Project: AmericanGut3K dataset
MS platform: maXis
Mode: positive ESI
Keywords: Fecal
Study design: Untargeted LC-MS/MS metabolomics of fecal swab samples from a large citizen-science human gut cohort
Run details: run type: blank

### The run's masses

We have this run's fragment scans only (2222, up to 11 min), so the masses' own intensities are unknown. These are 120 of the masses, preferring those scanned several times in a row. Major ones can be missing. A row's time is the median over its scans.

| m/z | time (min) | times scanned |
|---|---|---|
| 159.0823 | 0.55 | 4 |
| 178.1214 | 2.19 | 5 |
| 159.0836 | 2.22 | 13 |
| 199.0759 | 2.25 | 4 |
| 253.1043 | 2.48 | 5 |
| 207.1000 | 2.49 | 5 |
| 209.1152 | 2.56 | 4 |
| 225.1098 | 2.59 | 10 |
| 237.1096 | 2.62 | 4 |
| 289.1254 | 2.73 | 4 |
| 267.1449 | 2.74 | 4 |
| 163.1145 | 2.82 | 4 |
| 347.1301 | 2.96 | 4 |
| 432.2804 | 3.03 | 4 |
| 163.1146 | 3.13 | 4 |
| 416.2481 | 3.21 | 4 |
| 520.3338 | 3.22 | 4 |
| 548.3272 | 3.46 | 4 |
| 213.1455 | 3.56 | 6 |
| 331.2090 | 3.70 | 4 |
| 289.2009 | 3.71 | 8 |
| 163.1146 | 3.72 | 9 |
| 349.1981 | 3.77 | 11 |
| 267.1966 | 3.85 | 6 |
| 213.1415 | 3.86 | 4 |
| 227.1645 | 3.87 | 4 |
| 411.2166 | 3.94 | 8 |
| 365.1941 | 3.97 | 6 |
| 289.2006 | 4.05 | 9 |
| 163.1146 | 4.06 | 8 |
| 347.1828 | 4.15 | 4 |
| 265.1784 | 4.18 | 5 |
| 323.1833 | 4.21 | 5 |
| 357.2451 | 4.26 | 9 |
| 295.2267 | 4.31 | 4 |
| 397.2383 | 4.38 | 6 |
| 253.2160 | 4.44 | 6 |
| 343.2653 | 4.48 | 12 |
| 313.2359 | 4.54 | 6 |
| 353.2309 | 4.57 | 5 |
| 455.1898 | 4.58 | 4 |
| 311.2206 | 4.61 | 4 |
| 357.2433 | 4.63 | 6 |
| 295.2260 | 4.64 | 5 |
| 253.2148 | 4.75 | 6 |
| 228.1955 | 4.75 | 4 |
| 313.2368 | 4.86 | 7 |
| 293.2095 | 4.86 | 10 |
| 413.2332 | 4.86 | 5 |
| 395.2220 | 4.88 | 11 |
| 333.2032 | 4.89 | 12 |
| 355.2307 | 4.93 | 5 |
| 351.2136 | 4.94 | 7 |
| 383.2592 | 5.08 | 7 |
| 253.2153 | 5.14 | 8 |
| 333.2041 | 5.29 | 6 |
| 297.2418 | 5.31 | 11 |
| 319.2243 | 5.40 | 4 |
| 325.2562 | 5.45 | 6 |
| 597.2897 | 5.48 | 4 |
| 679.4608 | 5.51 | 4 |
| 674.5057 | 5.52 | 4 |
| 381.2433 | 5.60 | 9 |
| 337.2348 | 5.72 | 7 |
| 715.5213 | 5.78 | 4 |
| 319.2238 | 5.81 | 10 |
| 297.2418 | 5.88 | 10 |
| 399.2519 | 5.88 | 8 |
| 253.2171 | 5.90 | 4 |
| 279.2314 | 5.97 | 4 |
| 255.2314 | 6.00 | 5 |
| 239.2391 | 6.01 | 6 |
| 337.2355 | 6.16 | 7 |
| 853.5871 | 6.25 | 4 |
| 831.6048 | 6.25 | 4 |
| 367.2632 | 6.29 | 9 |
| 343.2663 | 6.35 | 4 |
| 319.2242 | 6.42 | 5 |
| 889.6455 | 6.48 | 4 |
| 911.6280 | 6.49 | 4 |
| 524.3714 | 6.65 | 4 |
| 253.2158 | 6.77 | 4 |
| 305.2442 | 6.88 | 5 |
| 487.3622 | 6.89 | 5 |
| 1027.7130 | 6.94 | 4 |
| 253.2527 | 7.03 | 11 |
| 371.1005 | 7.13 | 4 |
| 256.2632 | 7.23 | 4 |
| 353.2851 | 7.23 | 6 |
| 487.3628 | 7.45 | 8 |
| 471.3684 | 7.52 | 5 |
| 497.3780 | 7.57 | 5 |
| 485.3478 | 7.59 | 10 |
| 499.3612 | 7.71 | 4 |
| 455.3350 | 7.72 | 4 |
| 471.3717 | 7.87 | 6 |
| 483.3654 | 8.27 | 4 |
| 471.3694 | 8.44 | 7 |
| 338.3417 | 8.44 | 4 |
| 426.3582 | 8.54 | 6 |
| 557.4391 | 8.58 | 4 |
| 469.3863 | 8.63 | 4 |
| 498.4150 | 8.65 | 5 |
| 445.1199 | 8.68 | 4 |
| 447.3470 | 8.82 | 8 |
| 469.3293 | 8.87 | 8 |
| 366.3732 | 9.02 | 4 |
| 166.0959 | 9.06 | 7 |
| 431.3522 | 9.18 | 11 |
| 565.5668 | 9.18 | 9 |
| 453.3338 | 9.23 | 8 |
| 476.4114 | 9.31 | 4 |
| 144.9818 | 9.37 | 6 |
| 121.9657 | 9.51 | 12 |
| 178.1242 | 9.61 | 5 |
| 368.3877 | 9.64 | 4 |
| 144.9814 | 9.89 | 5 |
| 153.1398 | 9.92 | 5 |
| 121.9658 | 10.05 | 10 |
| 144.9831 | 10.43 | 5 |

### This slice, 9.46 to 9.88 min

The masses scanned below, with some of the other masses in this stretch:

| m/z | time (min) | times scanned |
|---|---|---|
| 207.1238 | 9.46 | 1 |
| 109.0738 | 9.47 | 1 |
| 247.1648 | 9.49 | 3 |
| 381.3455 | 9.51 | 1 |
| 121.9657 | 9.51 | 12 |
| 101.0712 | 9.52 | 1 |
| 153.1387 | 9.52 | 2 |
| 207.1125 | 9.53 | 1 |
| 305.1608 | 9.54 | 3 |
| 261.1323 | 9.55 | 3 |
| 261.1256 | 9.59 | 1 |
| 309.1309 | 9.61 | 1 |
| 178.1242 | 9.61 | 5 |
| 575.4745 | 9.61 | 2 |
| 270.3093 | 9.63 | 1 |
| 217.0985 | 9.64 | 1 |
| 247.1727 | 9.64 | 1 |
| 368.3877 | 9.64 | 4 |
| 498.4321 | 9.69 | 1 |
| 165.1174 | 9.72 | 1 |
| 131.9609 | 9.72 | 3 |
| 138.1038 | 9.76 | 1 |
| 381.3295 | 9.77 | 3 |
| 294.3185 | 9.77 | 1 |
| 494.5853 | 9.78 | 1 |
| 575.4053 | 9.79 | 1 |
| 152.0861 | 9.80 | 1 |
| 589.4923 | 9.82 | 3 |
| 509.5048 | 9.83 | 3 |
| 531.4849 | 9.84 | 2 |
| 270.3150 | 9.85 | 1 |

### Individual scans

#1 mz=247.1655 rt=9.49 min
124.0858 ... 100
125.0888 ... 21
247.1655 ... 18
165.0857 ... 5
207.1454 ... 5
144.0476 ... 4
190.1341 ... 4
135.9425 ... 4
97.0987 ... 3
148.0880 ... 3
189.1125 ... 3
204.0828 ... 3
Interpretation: Composition C12H19N6+; not identified further. A better scan would help confirm this. Confidence 0.96.

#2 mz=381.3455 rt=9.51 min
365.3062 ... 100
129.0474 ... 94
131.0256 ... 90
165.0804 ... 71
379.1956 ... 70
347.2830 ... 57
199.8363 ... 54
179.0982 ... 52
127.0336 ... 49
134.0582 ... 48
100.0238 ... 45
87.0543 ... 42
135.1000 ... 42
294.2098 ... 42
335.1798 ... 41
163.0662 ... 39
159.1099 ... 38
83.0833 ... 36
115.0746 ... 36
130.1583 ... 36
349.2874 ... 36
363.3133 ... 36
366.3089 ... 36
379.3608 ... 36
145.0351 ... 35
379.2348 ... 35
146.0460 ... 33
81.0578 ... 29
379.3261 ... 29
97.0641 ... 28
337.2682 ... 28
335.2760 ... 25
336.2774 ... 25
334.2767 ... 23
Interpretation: By mass alone: 130.1583 C8H20N+, 87.0543 C3H7N2O+. Formula: undetermined. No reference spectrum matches.

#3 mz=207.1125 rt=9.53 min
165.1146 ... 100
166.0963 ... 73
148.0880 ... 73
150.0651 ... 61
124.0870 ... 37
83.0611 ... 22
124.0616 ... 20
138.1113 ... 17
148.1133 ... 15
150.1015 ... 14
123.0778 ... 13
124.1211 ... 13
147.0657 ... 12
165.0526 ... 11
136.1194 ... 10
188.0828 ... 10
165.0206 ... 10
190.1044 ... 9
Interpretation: Composition C11H15N2O2+; not identified further. Another ion of the same compound would help confirm this.

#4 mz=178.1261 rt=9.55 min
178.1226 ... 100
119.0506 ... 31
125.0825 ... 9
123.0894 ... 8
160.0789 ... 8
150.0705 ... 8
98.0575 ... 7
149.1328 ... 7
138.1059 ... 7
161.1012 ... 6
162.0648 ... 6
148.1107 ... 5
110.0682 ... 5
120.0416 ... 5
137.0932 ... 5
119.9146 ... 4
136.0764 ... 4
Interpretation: Formula: undetermined. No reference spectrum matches.

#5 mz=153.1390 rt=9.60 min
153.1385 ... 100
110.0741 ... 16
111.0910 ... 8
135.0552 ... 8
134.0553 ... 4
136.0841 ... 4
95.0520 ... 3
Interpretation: Neutral losses: C3H6 to 111.0910. Tentative composition C9H17N2+. A better scan would help confirm this.

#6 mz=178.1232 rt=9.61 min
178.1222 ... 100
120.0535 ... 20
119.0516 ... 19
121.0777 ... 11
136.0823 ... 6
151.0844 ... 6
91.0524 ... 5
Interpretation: Tentative composition C11H16NO+.

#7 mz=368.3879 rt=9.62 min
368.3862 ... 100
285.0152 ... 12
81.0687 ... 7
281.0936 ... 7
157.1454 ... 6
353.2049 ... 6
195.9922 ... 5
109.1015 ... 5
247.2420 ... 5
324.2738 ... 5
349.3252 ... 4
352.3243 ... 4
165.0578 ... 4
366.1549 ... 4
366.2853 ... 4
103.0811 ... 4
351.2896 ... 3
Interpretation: Tentative composition C24H50NO+. A better scan would help confirm this.

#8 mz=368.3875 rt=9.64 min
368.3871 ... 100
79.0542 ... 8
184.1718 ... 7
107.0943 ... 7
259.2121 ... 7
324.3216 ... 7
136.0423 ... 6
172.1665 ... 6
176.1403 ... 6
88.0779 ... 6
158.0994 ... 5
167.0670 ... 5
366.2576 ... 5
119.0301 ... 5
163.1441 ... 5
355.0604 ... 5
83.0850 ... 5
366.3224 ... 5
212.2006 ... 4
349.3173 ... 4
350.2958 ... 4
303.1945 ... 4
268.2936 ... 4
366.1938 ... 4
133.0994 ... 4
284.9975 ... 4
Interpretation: Tentative composition C24H50NO+. A better scan would help confirm this.

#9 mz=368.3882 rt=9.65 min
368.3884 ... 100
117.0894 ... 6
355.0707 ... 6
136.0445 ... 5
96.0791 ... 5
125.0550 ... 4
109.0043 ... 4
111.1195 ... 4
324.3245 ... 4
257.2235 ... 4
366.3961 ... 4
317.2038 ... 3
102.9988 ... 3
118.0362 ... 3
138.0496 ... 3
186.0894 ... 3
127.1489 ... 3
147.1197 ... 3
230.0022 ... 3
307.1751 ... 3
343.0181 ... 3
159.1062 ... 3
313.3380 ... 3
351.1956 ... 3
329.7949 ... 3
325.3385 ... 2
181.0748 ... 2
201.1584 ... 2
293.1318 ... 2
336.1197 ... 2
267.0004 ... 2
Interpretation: Tentative composition C24H50NO+. A better scan would help confirm this.

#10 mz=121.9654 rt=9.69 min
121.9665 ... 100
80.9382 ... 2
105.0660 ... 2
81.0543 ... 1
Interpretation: Likely inorganic or metal-containing ion. A better scan would help confirm this. Confidence 0.52.

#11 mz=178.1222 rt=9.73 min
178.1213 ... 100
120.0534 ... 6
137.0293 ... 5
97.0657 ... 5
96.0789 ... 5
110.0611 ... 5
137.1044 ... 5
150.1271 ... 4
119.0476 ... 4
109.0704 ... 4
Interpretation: Neutral losses: CO to 150.1271, C3H9N to 119.0476. Composition C11H16NO+; not identified further. A better scan would help confirm this.

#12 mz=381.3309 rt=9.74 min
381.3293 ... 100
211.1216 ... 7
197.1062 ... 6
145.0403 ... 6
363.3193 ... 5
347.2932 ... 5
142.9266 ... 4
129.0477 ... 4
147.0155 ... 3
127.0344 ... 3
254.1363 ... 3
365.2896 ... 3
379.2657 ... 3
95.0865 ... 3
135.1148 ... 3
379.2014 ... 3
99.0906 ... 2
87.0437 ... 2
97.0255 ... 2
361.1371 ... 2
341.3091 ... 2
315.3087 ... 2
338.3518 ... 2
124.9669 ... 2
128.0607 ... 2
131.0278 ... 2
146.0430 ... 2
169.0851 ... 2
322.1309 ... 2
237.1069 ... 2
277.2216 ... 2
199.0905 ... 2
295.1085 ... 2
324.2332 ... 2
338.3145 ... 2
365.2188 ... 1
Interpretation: Neutral losses: H2O to 363.3193. By mass alone: 99.0906 C5H11N2+, 87.0437 C4H7O2+. Formula: undetermined. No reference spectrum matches.

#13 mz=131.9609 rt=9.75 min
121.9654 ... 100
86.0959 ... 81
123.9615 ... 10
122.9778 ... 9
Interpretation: Likely inorganic or metal-containing ion. Confidence 0.80.

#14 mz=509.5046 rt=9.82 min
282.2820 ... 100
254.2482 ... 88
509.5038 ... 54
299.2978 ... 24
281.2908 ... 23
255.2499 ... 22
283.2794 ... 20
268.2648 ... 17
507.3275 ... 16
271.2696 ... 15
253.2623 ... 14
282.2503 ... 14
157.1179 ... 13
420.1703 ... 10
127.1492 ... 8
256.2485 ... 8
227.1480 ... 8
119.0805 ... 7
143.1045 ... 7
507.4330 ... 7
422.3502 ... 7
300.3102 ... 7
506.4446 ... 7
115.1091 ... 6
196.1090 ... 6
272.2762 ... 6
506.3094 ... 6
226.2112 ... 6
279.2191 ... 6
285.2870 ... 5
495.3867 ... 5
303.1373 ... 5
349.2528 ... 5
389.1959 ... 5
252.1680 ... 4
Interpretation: Tentative composition C32H65N2O2+. A better scan would help confirm this.

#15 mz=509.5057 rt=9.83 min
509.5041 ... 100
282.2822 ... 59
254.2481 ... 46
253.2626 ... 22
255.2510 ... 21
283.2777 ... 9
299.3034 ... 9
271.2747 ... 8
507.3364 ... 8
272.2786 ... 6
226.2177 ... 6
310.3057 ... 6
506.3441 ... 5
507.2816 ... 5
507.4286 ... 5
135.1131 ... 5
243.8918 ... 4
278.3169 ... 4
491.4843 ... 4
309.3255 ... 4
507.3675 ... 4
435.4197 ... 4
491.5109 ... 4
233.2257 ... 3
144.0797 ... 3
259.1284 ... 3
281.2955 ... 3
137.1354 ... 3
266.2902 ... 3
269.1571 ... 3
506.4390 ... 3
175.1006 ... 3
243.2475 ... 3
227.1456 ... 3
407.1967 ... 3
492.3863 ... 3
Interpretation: Tentative composition C32H65N2O2+. A better scan would help confirm this.

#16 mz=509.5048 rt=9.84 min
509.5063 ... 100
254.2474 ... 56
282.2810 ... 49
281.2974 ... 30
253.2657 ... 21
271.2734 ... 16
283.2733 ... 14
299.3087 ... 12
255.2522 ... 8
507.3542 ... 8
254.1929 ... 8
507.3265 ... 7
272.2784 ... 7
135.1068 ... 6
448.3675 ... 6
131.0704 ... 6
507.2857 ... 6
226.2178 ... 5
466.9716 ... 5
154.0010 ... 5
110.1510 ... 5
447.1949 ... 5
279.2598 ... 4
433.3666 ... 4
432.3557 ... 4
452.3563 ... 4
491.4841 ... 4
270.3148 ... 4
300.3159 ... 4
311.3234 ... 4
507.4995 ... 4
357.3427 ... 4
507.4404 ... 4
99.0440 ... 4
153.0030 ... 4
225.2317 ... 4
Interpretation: Tentative composition C32H65N2O2+. A better scan would help confirm this.

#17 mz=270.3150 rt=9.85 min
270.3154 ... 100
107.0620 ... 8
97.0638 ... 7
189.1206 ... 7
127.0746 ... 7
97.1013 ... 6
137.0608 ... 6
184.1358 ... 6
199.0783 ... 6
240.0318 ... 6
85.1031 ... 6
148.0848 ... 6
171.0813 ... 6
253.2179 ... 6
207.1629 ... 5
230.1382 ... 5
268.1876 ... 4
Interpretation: Tentative composition C18H40N+.

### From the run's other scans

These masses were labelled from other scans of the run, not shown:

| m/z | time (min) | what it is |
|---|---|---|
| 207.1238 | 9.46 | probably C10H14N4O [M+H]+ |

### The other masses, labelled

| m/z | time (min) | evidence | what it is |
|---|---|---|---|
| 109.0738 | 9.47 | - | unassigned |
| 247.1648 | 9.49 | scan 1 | probably C12H19N6+ |
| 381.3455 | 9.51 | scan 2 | unassigned |
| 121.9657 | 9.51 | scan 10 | probably an inorganic or metal-containing ion |
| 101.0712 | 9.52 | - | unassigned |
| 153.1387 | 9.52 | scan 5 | tentatively C9H17N2+ |
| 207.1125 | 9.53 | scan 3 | probably C11H15N2O2+ |
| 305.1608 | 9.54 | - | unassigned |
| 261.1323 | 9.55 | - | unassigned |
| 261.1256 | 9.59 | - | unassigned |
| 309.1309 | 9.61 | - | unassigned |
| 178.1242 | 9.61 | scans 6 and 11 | tentatively C11H16NO+ |
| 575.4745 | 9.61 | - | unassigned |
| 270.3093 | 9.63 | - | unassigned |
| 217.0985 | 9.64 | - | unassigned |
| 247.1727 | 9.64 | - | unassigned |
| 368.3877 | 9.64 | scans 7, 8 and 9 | tentatively C24H50NO+ |
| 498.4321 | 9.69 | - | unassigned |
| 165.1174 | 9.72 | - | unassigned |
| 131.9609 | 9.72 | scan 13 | probably an inorganic or metal-containing ion |
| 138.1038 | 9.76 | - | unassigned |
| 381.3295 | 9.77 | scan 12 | unassigned |
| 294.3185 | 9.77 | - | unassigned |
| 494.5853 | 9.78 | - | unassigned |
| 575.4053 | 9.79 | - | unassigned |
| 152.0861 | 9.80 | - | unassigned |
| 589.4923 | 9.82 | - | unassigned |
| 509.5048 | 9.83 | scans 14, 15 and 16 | tentatively C32H65N2O2+ |
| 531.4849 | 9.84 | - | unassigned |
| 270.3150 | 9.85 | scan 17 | tentatively C18H40N+ |